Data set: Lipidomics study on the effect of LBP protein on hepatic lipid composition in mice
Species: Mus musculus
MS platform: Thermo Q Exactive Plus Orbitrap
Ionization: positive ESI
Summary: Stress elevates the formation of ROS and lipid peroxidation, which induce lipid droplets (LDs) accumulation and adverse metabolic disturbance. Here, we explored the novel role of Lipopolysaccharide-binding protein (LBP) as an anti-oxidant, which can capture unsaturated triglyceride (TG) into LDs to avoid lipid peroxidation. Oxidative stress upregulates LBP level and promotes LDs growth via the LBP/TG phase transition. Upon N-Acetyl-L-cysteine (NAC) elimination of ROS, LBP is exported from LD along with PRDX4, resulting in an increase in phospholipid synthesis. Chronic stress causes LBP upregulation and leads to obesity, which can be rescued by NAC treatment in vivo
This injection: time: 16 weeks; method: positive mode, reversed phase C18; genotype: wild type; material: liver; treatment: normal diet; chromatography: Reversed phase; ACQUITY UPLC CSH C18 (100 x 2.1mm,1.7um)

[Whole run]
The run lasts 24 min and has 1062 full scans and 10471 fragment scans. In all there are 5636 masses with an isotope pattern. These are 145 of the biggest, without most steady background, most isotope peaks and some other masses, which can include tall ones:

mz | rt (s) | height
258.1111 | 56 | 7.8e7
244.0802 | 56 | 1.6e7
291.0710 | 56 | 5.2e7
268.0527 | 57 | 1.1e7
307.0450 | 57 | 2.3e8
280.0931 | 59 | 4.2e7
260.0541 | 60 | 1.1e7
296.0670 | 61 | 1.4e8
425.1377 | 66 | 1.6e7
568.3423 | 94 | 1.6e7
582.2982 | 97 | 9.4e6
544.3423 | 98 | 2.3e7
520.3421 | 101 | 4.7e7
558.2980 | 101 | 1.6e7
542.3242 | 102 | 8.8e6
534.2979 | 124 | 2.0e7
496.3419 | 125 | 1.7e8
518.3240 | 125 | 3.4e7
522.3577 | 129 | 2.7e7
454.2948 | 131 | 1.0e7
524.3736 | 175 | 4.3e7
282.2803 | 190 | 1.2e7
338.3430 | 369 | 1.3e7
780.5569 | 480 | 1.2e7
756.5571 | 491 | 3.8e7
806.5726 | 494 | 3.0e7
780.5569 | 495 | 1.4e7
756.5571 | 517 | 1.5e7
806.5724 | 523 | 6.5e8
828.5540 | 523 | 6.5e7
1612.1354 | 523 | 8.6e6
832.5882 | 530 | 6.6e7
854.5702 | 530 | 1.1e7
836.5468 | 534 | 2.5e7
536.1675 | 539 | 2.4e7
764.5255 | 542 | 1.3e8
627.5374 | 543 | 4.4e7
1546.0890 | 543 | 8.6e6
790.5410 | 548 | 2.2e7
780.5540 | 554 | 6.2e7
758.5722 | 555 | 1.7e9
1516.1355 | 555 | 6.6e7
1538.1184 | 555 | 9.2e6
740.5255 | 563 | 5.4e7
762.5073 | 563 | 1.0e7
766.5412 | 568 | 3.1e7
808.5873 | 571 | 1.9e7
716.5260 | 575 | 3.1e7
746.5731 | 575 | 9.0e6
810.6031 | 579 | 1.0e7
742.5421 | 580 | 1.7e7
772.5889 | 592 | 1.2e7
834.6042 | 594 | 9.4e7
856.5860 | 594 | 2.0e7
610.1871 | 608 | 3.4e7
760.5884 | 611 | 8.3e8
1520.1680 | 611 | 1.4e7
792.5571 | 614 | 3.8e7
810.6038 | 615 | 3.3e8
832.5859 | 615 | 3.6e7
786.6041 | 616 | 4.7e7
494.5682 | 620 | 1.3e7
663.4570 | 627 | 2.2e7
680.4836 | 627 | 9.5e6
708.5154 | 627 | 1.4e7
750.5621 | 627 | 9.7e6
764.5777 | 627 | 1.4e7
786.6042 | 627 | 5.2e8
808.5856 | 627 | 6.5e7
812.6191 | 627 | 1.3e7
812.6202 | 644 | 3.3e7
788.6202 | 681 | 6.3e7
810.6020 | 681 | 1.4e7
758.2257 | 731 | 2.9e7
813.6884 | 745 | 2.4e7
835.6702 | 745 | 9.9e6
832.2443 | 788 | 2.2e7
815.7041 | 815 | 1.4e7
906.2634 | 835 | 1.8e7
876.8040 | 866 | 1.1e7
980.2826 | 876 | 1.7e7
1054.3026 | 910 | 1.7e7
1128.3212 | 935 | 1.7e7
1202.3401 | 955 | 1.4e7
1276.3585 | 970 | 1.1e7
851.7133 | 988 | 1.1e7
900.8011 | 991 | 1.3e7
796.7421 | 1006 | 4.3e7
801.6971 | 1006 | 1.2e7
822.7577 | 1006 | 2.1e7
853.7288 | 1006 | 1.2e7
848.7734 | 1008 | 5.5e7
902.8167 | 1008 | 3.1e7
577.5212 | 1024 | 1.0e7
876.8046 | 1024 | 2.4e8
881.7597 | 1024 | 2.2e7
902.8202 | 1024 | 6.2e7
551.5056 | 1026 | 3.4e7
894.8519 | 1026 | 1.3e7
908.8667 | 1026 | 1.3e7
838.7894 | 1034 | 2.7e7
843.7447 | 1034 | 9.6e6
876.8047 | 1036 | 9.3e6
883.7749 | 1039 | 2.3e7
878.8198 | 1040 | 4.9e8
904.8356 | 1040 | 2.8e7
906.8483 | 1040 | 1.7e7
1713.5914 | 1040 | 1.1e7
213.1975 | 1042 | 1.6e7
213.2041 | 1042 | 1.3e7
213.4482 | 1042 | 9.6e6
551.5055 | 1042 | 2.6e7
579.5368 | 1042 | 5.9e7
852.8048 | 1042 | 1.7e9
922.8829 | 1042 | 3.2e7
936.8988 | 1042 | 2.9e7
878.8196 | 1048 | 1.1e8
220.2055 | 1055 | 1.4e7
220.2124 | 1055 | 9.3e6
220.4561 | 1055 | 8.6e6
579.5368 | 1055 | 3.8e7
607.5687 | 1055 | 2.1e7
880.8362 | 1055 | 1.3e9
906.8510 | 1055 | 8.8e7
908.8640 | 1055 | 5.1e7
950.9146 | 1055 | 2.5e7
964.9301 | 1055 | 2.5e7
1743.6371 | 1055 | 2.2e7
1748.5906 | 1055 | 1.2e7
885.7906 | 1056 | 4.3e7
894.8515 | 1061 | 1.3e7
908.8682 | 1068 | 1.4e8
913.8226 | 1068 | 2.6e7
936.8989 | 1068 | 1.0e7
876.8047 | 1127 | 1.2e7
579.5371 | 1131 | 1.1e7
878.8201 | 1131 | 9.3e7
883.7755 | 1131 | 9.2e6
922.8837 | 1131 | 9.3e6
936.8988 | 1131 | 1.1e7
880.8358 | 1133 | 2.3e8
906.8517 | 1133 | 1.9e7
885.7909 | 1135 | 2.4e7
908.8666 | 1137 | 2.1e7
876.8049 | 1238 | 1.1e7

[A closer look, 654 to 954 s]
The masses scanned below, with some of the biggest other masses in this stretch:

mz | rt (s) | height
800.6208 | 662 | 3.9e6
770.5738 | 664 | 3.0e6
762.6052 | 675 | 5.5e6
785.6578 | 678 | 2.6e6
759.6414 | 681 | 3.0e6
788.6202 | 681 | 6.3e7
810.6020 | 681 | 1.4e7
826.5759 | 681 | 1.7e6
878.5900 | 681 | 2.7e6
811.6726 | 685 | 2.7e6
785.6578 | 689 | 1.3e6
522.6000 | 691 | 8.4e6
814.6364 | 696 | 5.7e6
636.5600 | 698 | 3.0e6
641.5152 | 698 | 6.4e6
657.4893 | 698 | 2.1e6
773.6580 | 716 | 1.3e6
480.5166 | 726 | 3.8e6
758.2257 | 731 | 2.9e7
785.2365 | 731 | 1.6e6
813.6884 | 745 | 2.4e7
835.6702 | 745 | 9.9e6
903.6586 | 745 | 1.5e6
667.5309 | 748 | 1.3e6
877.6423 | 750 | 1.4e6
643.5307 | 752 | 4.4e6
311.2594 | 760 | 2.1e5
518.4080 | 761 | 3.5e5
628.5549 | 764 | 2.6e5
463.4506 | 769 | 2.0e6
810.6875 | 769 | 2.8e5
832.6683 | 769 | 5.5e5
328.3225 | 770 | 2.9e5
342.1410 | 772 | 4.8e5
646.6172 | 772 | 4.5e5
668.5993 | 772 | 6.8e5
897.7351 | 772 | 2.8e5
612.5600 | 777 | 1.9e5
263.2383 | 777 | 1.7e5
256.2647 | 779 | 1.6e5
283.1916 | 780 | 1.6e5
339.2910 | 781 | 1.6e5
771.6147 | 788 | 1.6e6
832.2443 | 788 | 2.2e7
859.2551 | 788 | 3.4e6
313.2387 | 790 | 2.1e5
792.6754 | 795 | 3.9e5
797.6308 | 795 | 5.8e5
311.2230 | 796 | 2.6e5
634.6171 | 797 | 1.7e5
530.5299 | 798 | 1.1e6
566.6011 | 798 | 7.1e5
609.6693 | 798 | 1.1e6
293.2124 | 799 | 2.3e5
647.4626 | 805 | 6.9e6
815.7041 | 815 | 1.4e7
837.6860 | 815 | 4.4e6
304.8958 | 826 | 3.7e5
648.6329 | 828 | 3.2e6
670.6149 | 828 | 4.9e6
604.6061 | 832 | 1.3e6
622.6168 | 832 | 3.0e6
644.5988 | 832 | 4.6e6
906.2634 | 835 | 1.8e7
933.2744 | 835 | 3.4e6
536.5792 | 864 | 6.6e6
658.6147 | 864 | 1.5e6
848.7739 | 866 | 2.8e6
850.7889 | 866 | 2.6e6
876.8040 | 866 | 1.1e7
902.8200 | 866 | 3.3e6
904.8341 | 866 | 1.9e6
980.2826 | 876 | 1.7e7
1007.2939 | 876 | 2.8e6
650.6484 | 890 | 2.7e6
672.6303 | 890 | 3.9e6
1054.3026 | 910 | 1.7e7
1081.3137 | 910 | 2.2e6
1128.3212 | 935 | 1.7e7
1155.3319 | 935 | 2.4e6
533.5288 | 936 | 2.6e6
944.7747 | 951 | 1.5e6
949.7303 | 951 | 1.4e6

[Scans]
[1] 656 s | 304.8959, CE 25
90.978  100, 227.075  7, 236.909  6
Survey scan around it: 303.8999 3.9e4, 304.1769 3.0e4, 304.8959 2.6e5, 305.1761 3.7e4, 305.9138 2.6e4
Reads as inorganic or metal-containing ion. A better scan would help confirm this.

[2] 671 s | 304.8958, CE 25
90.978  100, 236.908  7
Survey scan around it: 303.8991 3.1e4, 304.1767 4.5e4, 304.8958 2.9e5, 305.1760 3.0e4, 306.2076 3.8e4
Reads as inorganic or metal-containing ion. A better scan would help confirm this.

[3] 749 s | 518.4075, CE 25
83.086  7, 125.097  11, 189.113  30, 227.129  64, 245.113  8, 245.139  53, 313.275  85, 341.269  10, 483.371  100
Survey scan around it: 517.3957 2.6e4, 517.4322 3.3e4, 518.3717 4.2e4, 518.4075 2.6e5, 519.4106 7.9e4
Peaks explained: 483.371 C28H51O6+, 189.113 C9H17O4+, 125.097 C8H13O+. Tentative composition C28H56NO7+.

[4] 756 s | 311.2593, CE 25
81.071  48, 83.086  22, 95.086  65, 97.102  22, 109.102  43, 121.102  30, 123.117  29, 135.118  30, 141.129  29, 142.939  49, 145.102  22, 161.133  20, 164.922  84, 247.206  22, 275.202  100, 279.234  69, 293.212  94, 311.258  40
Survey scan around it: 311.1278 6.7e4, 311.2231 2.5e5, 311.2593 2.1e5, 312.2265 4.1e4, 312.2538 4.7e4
Tentative composition C19H35O3+. May be an in-source fragment. The spectrum may be mixed.

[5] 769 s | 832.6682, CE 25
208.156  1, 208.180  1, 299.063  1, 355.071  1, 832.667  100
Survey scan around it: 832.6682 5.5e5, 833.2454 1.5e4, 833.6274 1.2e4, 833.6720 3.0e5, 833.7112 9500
Reads as siloxane background ion.

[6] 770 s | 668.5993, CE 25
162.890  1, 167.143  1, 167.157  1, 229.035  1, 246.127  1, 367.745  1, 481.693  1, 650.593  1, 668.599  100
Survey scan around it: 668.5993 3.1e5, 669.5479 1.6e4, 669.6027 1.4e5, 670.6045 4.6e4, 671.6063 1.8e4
Composition C42H79NNaO3+; not identified further. Another ion of the same compound would help confirm this.

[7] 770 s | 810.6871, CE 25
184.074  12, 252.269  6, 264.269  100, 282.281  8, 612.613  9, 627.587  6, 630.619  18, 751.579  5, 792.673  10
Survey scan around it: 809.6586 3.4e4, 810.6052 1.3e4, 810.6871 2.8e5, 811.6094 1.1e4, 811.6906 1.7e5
The fragments point to hexosylceramide: HexCer 18:1;O2/24:1, C48H91NO8, [M+H]+.

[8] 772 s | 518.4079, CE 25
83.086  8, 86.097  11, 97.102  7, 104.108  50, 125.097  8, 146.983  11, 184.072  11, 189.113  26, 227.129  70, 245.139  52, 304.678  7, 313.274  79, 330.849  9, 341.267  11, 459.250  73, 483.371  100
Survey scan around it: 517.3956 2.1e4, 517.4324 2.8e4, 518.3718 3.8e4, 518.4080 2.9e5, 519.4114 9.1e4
Tentative composition C28H56NO7+. The call may need more than this one scan.

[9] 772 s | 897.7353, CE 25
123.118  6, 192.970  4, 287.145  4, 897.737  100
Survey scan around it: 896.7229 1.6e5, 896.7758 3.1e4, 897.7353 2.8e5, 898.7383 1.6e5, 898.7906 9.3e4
Tentative composition C55H102KO6+.

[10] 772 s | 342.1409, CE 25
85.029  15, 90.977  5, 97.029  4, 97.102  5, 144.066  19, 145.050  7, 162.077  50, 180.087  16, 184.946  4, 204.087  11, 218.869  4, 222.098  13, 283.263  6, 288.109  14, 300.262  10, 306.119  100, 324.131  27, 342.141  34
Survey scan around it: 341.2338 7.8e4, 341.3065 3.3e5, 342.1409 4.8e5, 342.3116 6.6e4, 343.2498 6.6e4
Peaks explained: 324.131 C12H22NO9+, 180.087 C6H14NO5+, 162.077 C6H12NO4+, 144.066 C6H10NO3+. C12H24NO10+; most likely C12H23NO10 as [M+H]+. No structure assigned.
Structure candidates for C12H23NO10 [M+H]+, most likely first: 6-(alpha-glucosaminyl)-1D-myo-inositol, NC1C(OC2C(O)C(O)C(O)C(O)C2O)OC(CO)C(O)C1O, p=7%; O=CC(NCC(=O)C(O)C(O)C(O)CO)C(O)C(O)C(O)CO (in silico), p=5%; NC1C(OC(C(O)C=O)C(O)C(O)CO)OC(CO)C(O)C1O, p=4%; O=C(CNC1C(O)OC(CO)C(O)C1O)C(O)C(O)C(O)CO, p=3%; NC(C=O)C(O)C(OC1OC(CO)C(O)C(O)C1O)C(O)CO, p=3%; none of these, p=78%

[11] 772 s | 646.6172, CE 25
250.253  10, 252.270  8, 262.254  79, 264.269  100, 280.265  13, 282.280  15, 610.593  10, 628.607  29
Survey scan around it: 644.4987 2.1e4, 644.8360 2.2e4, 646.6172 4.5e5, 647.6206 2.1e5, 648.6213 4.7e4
Fragments: 628.607 C42H78NO2+, 252.270 C17H34N+. Level 3: Cer 42:3;O2 | C42H79NO3 | [M+H]+.

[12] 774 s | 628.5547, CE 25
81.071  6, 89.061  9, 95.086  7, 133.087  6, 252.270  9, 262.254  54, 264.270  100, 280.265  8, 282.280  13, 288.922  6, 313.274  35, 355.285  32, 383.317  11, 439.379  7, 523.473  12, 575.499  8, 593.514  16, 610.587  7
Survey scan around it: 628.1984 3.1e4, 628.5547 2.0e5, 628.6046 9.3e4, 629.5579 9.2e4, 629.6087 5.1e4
Tentative composition C37H74NO6+. The call may need more than this one scan.

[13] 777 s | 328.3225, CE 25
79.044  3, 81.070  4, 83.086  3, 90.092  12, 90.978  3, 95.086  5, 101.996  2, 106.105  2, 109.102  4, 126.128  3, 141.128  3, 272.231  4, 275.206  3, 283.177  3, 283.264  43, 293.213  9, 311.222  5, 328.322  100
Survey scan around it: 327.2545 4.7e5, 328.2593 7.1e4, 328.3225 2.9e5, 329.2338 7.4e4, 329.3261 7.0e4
Assigned ions: 109.102 C8H13+, 95.086 C7H11+, 90.092 C4H12NO+, 81.070 C6H9+. Composition C20H42NO2+; not identified further.

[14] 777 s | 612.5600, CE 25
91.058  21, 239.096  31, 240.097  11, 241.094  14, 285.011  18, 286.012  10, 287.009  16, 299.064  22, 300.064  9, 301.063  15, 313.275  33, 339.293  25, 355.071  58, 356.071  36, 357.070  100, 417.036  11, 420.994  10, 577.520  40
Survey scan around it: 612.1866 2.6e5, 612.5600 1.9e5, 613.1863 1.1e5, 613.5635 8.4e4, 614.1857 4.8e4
Assigned ions: 339.293 C21H39O3+, 313.275 C19H37O3+. Composition C37H74NO5+; not identified further. Much of the strong signal is not assigned to this ion. The spectrum may be mixed.

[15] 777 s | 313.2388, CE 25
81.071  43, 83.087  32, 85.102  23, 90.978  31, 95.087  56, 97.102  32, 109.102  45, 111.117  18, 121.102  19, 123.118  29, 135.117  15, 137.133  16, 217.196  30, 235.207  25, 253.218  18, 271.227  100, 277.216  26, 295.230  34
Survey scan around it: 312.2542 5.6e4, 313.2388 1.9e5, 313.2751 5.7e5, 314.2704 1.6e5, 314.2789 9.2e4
Fragment formulas: 109.102 C8H13+, 95.087 C7H11+, 81.071 C6H9+. Composition C18H33O4+; not identified further. The spectrum may be mixed.

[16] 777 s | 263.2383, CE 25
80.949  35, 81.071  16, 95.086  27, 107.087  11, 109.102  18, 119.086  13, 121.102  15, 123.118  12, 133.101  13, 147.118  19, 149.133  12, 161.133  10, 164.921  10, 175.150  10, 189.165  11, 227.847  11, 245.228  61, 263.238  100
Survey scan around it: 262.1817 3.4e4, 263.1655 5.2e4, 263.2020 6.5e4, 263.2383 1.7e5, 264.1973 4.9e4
Assigned product ions: 245.228 C18H29+, 147.118 C11H15+, 109.102 C8H13+, 95.086 C7H11+. Composition C18H31O+; not identified further.

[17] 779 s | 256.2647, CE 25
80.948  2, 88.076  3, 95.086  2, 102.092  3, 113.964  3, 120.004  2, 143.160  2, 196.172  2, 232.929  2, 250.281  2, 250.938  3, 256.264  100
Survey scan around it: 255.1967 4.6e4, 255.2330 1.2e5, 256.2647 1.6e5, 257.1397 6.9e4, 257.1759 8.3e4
C16H34NO+; most likely C16H33NO as [M+H]+. No structure assigned.

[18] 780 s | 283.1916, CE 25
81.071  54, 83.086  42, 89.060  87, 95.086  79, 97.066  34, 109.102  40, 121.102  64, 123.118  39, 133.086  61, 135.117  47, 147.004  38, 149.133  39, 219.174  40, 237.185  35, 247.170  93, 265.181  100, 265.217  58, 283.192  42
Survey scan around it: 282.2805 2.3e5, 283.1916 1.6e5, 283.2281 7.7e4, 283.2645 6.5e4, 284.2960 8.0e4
Fragments: 247.170 C16H23O2+, 121.102 C9H13+, 95.086 C7H11+, 81.071 C6H9+. C16H27O4+; most likely C16H26O4 as [M+H]+. No structure assigned. The spectrum may be mixed.

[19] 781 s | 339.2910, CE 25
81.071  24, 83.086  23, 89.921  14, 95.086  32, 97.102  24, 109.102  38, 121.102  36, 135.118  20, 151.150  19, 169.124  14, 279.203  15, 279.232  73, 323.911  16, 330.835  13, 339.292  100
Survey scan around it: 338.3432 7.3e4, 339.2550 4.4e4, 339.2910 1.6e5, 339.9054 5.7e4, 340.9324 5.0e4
Assigned product ions: 121.102 C9H13+, 109.102 C8H13+, 95.086 C7H11+, 81.071 C6H9+. Composition C21H39O3+; not identified further. May be an in-source fragment.

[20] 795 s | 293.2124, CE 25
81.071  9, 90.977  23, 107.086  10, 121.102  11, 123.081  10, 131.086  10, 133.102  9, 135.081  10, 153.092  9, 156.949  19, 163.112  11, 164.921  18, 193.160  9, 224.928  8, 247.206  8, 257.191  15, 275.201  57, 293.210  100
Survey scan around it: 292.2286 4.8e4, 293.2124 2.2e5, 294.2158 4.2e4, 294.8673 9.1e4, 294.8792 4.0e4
Low-mass fragments fit 153.092 C9H13O2+, 133.102 C10H13+, 121.102 C9H13+, 107.086 C8H11+, 81.071 C6H9+.

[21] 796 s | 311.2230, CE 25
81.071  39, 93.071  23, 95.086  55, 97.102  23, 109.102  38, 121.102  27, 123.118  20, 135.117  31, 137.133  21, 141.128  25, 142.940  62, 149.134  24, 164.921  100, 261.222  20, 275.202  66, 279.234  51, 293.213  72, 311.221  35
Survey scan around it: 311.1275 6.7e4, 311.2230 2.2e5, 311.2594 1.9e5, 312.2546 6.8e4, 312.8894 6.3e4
Fragment formulas: 293.213 C18H29O3+, 275.202 C18H27O2+, 95.086 C7H11+, 81.071 C6H9+. Composition C18H31O4+; not identified further. The spectrum may be mixed.

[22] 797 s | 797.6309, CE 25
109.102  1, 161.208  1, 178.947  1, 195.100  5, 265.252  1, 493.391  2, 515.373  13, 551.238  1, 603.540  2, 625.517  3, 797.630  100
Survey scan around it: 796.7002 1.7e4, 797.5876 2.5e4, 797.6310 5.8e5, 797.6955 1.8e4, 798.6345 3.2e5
Assigned ions: 603.540 C39H71O4+, 195.100 C9H16NaO3+, 109.102 C8H13+. Composition C48H86NaO7+; not identified further.

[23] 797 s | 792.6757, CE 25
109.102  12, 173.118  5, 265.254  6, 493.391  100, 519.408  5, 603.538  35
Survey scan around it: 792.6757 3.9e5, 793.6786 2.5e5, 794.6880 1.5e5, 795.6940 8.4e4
Composition C48H90NO7+; not identified further.

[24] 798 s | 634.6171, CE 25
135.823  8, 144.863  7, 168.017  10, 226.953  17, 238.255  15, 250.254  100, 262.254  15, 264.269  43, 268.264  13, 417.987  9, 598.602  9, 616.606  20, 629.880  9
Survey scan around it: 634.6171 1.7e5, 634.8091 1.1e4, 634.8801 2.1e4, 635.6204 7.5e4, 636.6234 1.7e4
Composition C41H80NO3+; not identified further. A better scan would help confirm this.

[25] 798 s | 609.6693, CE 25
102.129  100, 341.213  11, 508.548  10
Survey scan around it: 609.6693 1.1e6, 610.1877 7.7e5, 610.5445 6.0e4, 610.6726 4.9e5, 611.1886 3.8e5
Formula candidates: C40H85N2O+ 0.51. If right, neutral C40H84N2O, [M+H]+. If C40H85N2O+: assigned product ions: 508.548 C34H70NO+, 102.129 C6H16N+.

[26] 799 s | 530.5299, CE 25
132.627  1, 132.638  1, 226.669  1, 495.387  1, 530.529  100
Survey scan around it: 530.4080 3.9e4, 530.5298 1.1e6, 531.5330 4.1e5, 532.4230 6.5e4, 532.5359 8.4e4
Composition C34H69NNaO+; not identified further. Another ion of the same compound would help confirm this.

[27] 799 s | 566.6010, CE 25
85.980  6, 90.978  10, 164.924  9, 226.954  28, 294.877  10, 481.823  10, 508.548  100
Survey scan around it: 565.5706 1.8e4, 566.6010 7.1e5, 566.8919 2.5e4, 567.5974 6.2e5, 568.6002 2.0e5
Reads as inorganic or metal-containing ion.

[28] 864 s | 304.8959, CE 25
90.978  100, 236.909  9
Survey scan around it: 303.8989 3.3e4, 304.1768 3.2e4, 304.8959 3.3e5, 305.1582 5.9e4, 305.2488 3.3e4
Reads as inorganic or metal-containing ion. A better scan would help confirm this.

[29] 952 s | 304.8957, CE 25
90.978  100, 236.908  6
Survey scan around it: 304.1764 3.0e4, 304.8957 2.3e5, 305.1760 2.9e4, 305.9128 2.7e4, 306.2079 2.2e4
Reads as inorganic or metal-containing ion.

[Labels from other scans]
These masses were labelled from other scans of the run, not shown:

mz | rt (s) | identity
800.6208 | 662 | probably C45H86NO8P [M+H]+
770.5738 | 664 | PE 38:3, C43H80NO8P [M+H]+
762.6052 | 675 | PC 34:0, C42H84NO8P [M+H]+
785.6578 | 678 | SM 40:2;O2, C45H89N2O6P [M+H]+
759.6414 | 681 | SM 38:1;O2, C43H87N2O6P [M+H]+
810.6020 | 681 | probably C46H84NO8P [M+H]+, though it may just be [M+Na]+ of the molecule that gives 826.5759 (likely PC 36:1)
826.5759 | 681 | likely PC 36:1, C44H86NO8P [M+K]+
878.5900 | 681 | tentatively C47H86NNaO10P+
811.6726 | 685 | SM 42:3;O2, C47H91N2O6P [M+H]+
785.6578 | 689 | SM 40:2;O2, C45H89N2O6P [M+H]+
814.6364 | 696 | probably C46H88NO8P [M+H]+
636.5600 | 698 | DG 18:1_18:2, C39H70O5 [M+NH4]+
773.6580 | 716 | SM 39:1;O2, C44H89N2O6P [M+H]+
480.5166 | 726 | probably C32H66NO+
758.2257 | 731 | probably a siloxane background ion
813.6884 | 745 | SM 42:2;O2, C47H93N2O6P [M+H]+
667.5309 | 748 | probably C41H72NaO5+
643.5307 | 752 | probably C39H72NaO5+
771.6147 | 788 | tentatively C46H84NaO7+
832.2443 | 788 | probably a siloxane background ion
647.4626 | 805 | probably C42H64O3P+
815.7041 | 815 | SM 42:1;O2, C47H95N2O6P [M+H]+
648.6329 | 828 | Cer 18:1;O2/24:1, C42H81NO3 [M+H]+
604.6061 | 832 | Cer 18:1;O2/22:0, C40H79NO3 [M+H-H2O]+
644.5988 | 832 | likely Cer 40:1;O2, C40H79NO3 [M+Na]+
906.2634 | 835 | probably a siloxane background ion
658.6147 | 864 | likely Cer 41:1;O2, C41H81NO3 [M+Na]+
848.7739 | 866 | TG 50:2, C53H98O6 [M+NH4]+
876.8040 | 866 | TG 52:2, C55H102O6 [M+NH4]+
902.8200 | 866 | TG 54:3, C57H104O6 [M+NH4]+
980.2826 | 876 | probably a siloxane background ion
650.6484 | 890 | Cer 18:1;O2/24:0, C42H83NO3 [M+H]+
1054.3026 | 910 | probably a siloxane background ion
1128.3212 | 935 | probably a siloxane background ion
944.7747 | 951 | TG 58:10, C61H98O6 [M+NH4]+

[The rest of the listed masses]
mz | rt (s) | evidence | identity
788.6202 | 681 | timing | probably [M+H]+ of the molecule that gives 826.5759 (likely PC 36:1)
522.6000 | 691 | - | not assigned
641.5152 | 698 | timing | probably [M+Na]+ of the molecule that gives 636.5600 (DG 18:1_18:2)
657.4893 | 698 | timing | probably [M+K]+ of the molecule that gives 636.5600 (DG 18:1_18:2)
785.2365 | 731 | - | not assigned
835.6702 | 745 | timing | probably [M+Na]+ of the molecule that gives 813.6884 (SM 42:2;O2)
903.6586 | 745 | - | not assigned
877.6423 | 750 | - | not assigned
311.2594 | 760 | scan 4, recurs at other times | tentatively C19H35O3+ (the spectrum may be mixed) (perhaps background, or a peak's tail)
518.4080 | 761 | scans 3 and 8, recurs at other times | tentatively C28H56NO7+ (perhaps background, or a peak's tail)
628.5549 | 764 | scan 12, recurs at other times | tentatively C37H74NO6+ (perhaps background, or a peak's tail)
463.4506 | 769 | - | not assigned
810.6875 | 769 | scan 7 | HexCer 18:1;O2/24:1, C48H91NO8 [M+H]+
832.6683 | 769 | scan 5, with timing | probably [M+Na]+ of the molecule that gives 810.6875 (HexCer 18:1;O2/24:1)
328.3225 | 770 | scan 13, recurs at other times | probably C20H42NO2+ (perhaps background, or a peak's tail)
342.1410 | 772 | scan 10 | probably C12H23NO10 [M+H]+
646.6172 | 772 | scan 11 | Cer 42:3;O2, C42H79NO3 [M+H]+
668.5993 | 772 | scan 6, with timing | probably [M+Na]+ of the molecule that gives 646.6172 (Cer 42:3;O2)
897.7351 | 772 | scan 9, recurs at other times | tentatively C55H102KO6+ (perhaps background, or a peak's tail)
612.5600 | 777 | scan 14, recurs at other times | probably C37H74NO5+ (the spectrum may be mixed) (perhaps background, or a peak's tail)
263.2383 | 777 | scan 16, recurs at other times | C18H31O+ (perhaps background, or a peak's tail)
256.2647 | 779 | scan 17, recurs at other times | probably C16H33NO [M+H]+ (perhaps background, or a peak's tail)
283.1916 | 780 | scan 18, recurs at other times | probably C16H26O4 [M+H]+ (the spectrum may be mixed) (perhaps background, or a peak's tail)
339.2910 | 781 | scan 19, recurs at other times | C21H39O3+ (perhaps background, or a peak's tail)
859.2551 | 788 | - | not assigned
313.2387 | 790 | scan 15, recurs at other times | C18H33O4+ (the spectrum may be mixed) (perhaps background, or a peak's tail)
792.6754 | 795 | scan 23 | probably C48H90NO7+
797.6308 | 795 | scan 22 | probably C48H86NaO7+
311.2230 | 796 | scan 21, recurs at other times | C18H31O4+ (the spectrum may be mixed) (perhaps background, or a peak's tail)
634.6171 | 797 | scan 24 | probably C41H80NO3+
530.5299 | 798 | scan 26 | probably C34H69NNaO+
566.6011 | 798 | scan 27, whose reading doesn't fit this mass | not assigned
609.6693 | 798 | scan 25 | not assigned
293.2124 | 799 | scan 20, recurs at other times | not assigned (perhaps background, or a peak's tail)
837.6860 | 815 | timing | probably [M+Na]+ of the molecule that gives 815.7041 (SM 42:1;O2)
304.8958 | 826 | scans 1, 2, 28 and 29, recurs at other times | probably an inorganic or metal-containing ion (perhaps background, or a peak's tail)
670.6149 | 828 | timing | probably [M+Na]+ of the molecule that gives 648.6329 (Cer 18:1;O2/24:1)
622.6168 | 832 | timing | probably [M+H]+ of the molecule that gives 644.5988 (likely Cer 40:1;O2)
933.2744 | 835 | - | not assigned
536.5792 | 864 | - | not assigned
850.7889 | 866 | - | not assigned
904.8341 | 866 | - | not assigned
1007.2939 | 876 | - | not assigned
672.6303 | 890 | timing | probably [M+Na]+ of the molecule that gives 650.6484 (Cer 18:1;O2/24:0)
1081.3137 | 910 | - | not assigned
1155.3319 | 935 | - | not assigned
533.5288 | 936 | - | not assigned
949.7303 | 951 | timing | probably [M+Na]+ of the molecule that gives 944.7747 (TG 58:10)

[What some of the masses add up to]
- At 681 s, 2 masses probably come from one molecule, likely PC 36:1 (C44H86NO8P): 826.5759 [M+K]+ and 788.6202 [M+H]+.
- At 698 s, 3 masses probably come from one molecule, DG 18:1_18:2 (C39H70O5): 636.5600 [M+NH4]+, 641.5152 [M+Na]+ and 657.4893 [M+K]+.
- At 745 s, 2 masses probably come from one molecule, SM 42:2;O2 (C47H93N2O6P): 813.6884 [M+H]+ and 835.6702 [M+Na]+.
- At 769 s, 2 masses probably come from one molecule, HexCer 18:1;O2/24:1 (C48H91NO8): 810.6875 [M+H]+ and 832.6683 [M+Na]+.
- At 772 s, 2 masses probably come from one molecule, Cer 42:3;O2 (C42H79NO3): 646.6172 [M+H]+ and 668.5993 [M+Na]+.
- At 815 s, 2 masses probably come from one molecule, SM 42:1;O2 (C47H95N2O6P): 815.7041 [M+H]+ and 837.6860 [M+Na]+.
- At 828 s, 2 masses probably come from one molecule, Cer 18:1;O2/24:1 (C42H81NO3): 648.6329 [M+H]+ and 670.6149 [M+Na]+.
- At 832 s, 2 masses probably come from one molecule, likely Cer 40:1;O2 (C40H79NO3): 644.5988 [M+Na]+ and 622.6168 [M+H]+.
- At 890 s, 2 masses probably come from one molecule, Cer 18:1;O2/24:0 (C42H83NO3): 650.6484 [M+H]+ and 672.6303 [M+Na]+.
- At 951 s, 2 masses probably come from one molecule, TG 58:10 (C61H98O6): 944.7747 [M+NH4]+ and 949.7303 [M+Na]+.